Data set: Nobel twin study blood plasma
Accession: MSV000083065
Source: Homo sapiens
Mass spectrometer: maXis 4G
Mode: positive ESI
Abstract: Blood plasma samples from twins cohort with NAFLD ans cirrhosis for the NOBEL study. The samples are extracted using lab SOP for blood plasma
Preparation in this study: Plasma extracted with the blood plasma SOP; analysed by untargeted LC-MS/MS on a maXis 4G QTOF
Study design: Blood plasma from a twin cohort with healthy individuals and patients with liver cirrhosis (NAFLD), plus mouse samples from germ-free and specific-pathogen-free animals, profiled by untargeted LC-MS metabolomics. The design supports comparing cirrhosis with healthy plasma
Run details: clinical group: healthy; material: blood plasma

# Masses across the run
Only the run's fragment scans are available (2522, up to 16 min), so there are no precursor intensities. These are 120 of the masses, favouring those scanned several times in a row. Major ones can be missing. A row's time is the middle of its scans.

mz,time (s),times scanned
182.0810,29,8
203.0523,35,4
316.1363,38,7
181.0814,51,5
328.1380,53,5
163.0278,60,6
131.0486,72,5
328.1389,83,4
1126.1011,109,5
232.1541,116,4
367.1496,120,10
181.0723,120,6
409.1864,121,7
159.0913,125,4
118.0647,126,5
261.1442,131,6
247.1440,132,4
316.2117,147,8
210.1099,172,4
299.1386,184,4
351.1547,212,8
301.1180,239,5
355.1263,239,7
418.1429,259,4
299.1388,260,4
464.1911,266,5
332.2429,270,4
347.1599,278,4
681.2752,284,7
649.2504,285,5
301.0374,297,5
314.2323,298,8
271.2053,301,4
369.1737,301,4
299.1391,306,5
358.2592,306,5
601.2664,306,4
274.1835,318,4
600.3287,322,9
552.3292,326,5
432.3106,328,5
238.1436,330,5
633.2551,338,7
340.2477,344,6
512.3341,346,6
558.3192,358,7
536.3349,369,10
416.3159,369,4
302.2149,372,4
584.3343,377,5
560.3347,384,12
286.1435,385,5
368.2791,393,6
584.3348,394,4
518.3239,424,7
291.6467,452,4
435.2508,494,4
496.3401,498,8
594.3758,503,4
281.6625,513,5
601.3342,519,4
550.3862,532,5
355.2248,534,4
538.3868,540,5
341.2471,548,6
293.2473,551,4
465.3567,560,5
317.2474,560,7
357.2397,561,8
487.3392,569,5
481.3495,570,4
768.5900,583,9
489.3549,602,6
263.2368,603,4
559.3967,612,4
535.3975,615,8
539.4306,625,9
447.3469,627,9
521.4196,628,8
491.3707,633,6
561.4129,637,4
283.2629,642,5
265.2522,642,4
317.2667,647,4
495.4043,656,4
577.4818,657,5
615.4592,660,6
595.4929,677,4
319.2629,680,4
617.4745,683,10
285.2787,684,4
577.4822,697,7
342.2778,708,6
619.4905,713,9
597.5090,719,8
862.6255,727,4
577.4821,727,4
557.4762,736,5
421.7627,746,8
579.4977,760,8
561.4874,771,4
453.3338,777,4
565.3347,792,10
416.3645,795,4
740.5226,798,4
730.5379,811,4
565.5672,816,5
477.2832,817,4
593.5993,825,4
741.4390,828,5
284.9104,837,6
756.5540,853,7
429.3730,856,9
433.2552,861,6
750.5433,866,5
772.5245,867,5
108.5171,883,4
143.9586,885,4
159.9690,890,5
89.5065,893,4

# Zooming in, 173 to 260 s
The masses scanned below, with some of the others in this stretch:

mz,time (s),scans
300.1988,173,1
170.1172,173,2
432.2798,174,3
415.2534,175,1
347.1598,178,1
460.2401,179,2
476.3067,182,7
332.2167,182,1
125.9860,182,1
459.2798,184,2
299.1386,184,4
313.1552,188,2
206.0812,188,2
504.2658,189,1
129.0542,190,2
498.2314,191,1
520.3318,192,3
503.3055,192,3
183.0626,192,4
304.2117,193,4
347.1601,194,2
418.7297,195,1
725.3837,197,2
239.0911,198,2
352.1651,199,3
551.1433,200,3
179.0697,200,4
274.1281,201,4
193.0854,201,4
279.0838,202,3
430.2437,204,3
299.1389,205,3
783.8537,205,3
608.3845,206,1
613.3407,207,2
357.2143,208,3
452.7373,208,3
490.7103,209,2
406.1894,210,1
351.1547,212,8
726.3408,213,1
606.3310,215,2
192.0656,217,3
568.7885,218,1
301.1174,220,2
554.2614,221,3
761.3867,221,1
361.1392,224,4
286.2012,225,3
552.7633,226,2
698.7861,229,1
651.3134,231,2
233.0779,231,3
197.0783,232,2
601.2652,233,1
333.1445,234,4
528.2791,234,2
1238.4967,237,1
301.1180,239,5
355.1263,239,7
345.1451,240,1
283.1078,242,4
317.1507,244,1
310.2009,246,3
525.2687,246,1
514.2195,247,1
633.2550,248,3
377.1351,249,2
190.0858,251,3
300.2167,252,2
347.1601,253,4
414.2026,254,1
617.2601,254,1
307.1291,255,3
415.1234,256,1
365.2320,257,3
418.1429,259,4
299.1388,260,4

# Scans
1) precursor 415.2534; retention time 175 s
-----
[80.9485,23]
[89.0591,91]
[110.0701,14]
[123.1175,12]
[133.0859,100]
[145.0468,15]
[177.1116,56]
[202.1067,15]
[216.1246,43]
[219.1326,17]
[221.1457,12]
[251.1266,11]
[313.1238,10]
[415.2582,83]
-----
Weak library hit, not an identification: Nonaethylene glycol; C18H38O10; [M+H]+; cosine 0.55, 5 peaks. No confident formula. Low-mass fragments fit 133.0859 C6H13O3+, 89.0591 C4H9O2+. Often a marker: 133.0859 (polyethylene glycol unit), 89.0591 (polyethylene glycol unit); isomers are possible.

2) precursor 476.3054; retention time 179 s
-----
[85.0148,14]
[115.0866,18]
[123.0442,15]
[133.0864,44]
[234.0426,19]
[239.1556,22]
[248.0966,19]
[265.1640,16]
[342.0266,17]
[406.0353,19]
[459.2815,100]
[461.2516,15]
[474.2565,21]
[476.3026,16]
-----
Ion formula probably C20H46NO11+. This scan alone may not settle the call. Some main peaks are unassigned, so the spectrum may be mixed.

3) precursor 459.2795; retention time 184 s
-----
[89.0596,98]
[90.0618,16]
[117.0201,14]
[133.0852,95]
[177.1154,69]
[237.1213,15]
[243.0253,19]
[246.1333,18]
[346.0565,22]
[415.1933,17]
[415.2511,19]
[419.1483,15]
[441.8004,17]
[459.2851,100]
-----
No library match. No confident formula. Low-mass fragments fit 133.0852 C6H13O3+, 89.0596 C4H9O2+. Often a marker: 133.0852 (polyethylene glycol unit), 89.0596 (polyethylene glycol unit); isomers are possible.

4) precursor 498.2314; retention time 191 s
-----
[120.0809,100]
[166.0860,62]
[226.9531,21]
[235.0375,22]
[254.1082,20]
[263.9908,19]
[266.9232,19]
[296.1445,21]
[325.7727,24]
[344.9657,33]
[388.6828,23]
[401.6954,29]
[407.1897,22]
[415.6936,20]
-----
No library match. No confident formula. Low-mass fragments fit 166.0860 C9H12NO2+, 120.0809 C8H10N+. Often a marker: 120.0809 (phenylalanine immonium); isomers are possible.

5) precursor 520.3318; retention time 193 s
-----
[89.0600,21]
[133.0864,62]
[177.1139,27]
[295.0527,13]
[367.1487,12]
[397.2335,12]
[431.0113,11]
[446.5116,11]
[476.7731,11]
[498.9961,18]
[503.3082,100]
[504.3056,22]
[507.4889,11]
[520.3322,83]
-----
Ion formula probably C22H50NO12+.

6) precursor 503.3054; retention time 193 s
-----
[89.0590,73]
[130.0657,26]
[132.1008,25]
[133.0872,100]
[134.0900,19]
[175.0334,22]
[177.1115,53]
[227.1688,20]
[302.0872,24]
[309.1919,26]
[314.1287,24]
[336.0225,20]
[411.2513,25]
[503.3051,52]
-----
Ion formula C22H47O12+; adduct and structure open. This scan alone may not settle the call. Some main peaks are unassigned, so the spectrum may be mixed.

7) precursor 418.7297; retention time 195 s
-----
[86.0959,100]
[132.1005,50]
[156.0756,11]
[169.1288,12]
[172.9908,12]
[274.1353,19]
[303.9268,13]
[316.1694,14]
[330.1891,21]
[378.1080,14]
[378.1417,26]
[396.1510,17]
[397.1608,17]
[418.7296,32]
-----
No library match. No confident formula. Low-mass fragments fit 86.0959 C5H12N+. Often a marker: 86.0959 (leucine or isoleucine immonium); isomers are possible.

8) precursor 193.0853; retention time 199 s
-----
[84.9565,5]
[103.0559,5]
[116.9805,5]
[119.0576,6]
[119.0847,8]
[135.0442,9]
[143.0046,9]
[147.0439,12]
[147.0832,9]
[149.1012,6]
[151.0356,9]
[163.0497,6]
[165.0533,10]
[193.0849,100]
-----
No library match. No confident formula. Losses from the precursor: C2H4 to 165.0533, C2H6O to 147.0439, C2H2O3 to 119.0847. Low-mass fragments fit 119.0847 C9H11+.

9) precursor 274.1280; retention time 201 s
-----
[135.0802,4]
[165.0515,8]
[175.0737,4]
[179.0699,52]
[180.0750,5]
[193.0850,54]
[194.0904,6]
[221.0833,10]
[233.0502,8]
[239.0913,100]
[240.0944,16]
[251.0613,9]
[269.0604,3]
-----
Ion formula probably C12H20NO6+. Another ion of the same compound would help confirm this. Confidence 0.78.
Peak formulas, by exact mass: 179.0699 = C10H11O3+; 193.0850 = C11H13O3+; 239.0913 = C12H15O5+

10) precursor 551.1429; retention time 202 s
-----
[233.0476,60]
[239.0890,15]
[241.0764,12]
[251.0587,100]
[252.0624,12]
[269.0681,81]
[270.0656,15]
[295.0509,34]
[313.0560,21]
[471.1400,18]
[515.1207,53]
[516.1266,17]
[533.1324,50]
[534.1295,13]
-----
Precursor ion composition C21H21F2N8O8+; no structure assigned.
Peak formulas, by exact mass: 471.1400 = C21H20FN6O6+; 515.1207 = C21H17F2N8O6+; 533.1324 = C21H19F2N8O7+

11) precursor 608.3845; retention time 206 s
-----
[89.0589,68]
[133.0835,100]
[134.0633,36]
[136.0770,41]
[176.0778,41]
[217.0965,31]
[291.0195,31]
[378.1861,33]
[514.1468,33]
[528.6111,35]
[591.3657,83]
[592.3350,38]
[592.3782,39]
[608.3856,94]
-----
Ion formula C26H58NO14+; adduct and structure open. This scan alone may not settle the call. Some main peaks are unassigned, so the spectrum may be mixed.

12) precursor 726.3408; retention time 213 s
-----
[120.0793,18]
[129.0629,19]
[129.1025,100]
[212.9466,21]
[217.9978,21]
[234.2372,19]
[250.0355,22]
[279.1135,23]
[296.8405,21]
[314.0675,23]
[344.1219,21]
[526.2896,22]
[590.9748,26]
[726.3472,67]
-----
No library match. No confident formula.

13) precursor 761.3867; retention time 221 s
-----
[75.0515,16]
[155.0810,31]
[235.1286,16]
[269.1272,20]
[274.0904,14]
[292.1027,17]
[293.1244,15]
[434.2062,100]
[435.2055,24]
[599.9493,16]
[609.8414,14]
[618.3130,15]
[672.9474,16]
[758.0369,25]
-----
Ion formula probably C38H54N6NaO9+. This scan alone may not settle the call. Confidence 0.75.
Peak formulas, by exact mass: 155.0810 = C7H11N2O2+; 269.1272 = C16H17N2O2+; 434.2062 = C25H28N3O4+; 435.2055 = C15H32N4NaO9+

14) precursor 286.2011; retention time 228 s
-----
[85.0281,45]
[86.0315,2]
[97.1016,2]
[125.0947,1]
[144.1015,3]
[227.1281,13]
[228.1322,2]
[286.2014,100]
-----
Ion formula C15H28NO4+; adduct and structure open. Confidence 1.00. Class: Fatty Acyls.
Peak formulas, by exact mass: 85.0281 = C4H5O2+; 97.1016 = C7H13+; 144.1015 = C7H14NO2+; 227.1281 = C12H19O4+; 286.2014 = C15H28NO4+ precursor

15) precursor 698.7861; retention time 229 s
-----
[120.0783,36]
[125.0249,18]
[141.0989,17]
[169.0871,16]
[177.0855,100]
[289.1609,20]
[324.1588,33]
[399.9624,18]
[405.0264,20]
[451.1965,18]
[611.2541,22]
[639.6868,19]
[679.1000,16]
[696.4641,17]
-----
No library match. No confident formula.

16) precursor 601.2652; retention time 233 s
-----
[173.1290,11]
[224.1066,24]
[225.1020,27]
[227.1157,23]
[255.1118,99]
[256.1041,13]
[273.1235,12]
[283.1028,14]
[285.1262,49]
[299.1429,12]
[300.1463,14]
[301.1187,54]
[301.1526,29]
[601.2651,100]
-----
C33H37N4O7+; most likely C33H36N4O7 as [M+H]+. No structure assigned. Confidence 0.91.
Peak formulas, by exact mass: 224.1066 = C15H14NO+; 225.1020 = C14H13N2O+; 255.1118 = C15H15N2O2+; 256.1041 = C11H16N2O5+•; 273.1235 = C15H17N2O3+; 283.1028 = C11H15N4O5+; 285.1262 = C21H17O+; 299.1429 = C22H19O+; 300.1463 = C17H20N2O3+•; 601.2651 = C33H37N4O7+ precursor

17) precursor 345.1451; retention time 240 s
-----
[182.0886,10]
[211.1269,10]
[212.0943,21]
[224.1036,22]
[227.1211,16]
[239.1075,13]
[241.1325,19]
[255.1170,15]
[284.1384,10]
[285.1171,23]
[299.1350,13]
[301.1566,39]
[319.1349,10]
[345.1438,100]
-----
Ion formula probably C18H21N2O5+. This scan alone may not settle the call.

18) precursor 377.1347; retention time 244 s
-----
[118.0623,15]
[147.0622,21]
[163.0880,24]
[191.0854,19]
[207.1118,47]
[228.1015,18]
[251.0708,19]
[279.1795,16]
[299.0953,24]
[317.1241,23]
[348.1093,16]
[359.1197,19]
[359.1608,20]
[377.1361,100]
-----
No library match. No confident formula.

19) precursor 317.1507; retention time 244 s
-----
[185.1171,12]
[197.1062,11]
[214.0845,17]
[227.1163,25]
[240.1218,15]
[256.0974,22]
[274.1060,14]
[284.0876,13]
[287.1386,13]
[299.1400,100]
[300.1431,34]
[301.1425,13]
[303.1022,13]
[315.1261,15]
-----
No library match. No confident formula. Losses from the precursor: H2O to 299.1400, CH2O to 287.1386.

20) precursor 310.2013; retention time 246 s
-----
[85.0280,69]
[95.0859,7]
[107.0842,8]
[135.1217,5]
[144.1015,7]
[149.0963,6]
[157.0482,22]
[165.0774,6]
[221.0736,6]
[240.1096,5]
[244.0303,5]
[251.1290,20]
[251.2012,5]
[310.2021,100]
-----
C17H28NO4+; most likely C17H27NO4 as [M+H]+. No structure assigned. Confidence 0.73. Class: Fatty Acyls.
Peak formulas, by exact mass: 85.0280 = C4H5O2+; 95.0859 = C7H11+; 107.0842 = C8H11+; 144.1015 = C7H14NO2+; 149.0963 = C10H13O+; 157.0482 = C7H9O4+; 310.2021 = C17H28NO4+ precursor

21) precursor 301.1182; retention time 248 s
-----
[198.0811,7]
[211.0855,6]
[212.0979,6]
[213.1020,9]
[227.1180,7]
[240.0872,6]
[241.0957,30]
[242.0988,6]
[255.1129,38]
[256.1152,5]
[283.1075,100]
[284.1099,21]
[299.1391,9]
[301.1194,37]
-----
C16H17N2O4+; most likely C16H16N2O4 as [M+H]+. No structure assigned. Confidence 0.90.
Peak formulas, by exact mass: 211.0855 = C13H11N2O+; 213.1020 = C13H13N2O+; 227.1180 = C14H15N2O+; 241.0957 = C14H13N2O2+; 255.1129 = C15H15N2O2+; 283.1075 = C16H15N2O3+; 301.1194 = C16H17N2O4+ precursor

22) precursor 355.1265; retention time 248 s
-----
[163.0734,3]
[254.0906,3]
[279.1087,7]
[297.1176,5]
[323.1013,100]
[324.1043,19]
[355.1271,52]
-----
Ion formula C17H20N2NaO5+; adduct and structure open. Another ion of the same compound would help confirm this.

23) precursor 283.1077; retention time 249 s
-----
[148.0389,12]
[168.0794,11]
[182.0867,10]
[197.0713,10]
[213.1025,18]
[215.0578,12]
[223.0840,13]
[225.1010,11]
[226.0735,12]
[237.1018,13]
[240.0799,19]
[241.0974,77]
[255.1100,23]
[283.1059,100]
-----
Comes out with scan 21, and the two masses fit one molecule, C16H16N2O4, as [M+H]+ there and [M+H-H2O]+ here. So this ion is probably C16H15N2O3+.
Peak formulas, by exact mass: 148.0389 = C8H6NO2+; 168.0794 = C12H10N+; 197.0713 = C12H9N2O+; 213.1025 = C13H13N2O+; 215.0578 = C12H9NO3+•; 225.1010 = C14H13N2O+; 226.0735 = C13H10N2O2+•; 237.1018 = C15H13N2O+; 241.0974 = C14H13N2O2+; 283.1059 = C16H15N2O3+ precursor

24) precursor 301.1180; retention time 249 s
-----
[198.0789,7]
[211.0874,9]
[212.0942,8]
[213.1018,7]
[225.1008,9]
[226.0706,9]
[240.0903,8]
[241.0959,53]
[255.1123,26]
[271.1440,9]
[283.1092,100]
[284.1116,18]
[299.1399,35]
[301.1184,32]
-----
Ion formula C16H17N2O4+; adduct and structure open. This scan alone may not settle the call.

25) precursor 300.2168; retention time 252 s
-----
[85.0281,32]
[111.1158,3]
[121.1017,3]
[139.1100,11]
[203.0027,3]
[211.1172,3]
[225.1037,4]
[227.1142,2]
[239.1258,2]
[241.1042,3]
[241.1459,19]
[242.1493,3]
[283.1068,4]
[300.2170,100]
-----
Ion formula C16H30NO4+; adduct and structure open.

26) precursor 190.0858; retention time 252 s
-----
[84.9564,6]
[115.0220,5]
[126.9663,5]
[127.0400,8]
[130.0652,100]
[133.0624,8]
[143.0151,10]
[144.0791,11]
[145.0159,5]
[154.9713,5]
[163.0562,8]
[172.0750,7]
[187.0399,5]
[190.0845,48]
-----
C11H12NO2+; most likely C11H11NO2 as [M+H]+. No structure assigned. Confidence 0.89.
Ranked candidates for C11H11NO2 [M+H]+: Indole-3-propionic acid, O=C(O)CCc1c[nH]c2ccccc12, p=0.33; not listed, p=0.67
Peak formulas, by exact mass: 130.0652 = C9H8N+; 172.0750 = C11H10NO+; 190.0845 = C11H12NO2+ precursor

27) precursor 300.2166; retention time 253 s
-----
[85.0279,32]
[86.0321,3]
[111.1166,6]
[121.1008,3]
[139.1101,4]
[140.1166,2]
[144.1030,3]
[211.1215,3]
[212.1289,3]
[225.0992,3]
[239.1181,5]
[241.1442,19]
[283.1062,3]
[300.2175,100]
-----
Ion formula C16H30NO4+; adduct and structure open. Confidence 0.93.
Peak formulas, by exact mass: 85.0279 = C4H5O2+; 111.1166 = C8H15+; 121.1008 = C9H13+; 300.2175 = C16H30NO4+ precursor

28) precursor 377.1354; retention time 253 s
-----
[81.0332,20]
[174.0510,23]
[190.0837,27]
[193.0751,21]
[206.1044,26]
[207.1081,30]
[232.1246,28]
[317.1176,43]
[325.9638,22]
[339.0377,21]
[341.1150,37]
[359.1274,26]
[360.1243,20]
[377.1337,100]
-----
Ion formula probably C21H22NaO5+. Some main peaks are unassigned, so the spectrum may be mixed.

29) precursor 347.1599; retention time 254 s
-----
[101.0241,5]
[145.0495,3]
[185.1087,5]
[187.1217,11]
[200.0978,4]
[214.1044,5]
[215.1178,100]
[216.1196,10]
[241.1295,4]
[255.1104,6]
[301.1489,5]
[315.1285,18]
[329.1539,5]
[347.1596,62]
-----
C18H23N2O5+; most likely C18H22N2O5 as [M+H]+. No structure assigned. This scan alone may not settle the call. Confidence 0.75.
Peak formulas, by exact mass: 187.1217 = C12H15N2+; 215.1178 = C13H15N2O+; 347.1596 = C18H23N2O5+ precursor

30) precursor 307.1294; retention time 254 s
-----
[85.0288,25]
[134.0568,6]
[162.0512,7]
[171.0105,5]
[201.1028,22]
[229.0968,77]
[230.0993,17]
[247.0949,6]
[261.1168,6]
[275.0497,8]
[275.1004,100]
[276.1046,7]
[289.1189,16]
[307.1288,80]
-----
Ion formula probably C15H19N2O5+. This scan alone may not settle the call.

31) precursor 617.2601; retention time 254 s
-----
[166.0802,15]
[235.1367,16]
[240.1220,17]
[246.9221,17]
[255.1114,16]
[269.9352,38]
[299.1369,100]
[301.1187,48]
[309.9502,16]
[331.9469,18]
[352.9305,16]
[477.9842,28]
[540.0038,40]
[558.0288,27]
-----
Ion formula probably C33H37N4O8+. Some main peaks are unassigned, so the spectrum may be mixed.

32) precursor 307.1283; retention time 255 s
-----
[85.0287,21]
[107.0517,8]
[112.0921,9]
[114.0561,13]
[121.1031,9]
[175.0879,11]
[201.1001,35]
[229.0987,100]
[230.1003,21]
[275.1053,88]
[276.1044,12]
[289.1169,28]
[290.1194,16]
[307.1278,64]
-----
Ion formula probably C15H19N2O5+. This scan alone may not settle the call.

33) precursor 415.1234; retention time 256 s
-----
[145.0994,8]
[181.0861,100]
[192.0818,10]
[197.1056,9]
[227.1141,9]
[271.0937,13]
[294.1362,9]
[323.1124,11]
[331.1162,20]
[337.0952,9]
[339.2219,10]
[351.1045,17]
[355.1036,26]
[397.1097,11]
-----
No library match. No confident formula.

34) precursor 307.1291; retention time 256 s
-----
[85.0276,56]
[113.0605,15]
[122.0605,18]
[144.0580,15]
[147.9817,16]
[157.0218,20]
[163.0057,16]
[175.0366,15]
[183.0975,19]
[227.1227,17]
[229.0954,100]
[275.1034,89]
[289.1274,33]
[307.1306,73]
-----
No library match. No confident formula. Losses from the precursor: CH4O to 275.1034.

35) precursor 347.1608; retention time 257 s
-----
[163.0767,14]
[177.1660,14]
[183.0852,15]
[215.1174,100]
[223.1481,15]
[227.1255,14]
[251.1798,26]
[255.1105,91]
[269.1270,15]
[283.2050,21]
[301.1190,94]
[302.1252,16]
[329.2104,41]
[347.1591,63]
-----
Ion formula probably C18H23N2O5+. This scan alone may not settle the call.

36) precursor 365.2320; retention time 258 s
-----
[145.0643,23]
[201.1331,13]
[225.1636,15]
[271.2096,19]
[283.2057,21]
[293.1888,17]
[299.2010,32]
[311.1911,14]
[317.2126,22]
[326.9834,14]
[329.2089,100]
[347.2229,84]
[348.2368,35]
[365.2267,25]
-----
Ion formula C21H33O5+; adduct and structure open.

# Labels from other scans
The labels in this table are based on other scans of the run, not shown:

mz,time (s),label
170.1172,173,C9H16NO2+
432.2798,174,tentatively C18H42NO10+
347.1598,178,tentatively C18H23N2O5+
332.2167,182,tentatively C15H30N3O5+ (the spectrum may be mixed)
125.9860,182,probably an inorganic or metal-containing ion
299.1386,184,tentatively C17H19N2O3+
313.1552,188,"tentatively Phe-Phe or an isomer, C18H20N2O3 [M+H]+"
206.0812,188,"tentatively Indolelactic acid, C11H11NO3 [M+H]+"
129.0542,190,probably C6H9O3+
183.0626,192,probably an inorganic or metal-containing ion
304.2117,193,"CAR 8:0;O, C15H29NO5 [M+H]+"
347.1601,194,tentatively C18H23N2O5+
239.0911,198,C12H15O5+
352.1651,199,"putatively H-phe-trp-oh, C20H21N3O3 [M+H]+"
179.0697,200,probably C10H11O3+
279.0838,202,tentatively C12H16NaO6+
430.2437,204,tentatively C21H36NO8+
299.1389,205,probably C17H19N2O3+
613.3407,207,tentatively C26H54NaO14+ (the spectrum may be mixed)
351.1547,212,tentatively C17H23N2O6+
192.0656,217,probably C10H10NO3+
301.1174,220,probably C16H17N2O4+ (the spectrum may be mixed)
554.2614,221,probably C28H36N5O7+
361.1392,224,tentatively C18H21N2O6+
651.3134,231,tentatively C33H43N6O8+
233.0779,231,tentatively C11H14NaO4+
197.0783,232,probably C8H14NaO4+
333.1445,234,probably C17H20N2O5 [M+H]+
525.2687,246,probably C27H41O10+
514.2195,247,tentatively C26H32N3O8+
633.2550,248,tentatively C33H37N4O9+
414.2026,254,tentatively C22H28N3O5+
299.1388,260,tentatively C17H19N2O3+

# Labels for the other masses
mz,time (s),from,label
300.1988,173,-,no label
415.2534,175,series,"likely an ethoxylated polymer, one of a series with steps of C2H4O"
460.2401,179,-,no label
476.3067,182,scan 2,tentatively C20H46NO11+ (the spectrum may be mixed)
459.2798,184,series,"likely an ethoxylated polymer, one of a series with steps of C2H4O"
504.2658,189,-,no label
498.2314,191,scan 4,no label
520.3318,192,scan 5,tentatively C22H50NO12+
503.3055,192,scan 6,"probably C22H47O12+ (the spectrum may be mixed), in a PEG-type series, so probably a contaminant"
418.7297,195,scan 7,no label
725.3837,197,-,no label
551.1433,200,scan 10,C21H21F2N8O8+
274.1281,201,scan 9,tentatively C12H20NO6+
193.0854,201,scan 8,no label
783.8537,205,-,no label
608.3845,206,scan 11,probably C26H58NO14+ (the spectrum may be mixed)
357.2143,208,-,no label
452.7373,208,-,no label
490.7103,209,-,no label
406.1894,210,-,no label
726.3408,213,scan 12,no label
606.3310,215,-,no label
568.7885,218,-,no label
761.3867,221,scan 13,tentatively C38H54N6NaO9+
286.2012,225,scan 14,C15H28NO4+
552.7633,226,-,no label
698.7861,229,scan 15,no label
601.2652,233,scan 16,probably C33H36N4O7 [M+H]+
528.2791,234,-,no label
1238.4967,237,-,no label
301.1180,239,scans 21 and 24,probably C16H16N2O4 [M+H]+
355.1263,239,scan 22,probably C17H20N2NaO5+
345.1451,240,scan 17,tentatively C18H21N2O5+
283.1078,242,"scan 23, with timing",probably [M+H-H2O]+ of the molecule that gives 301.1180 (C16H16N2O4)
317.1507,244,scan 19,no label
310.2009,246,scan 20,probably C17H27NO4 [M+H]+
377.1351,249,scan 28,tentatively C21H22NaO5+ (the spectrum may be mixed)
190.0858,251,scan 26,probably C11H11NO2 [M+H]+
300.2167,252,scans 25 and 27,probably C16H30NO4+
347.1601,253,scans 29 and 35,probably C18H22N2O5 [M+H]+
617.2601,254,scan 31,tentatively C33H37N4O8+ (the spectrum may be mixed)
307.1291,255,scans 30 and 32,tentatively C15H19N2O5+
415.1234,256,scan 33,no label
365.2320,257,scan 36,probably C21H33O5+
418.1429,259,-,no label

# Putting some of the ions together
- At 239 s, 2 masses probably come from one molecule, C16H16N2O4: 301.1180 [M+H]+ and 283.1078 [M+H-H2O]+.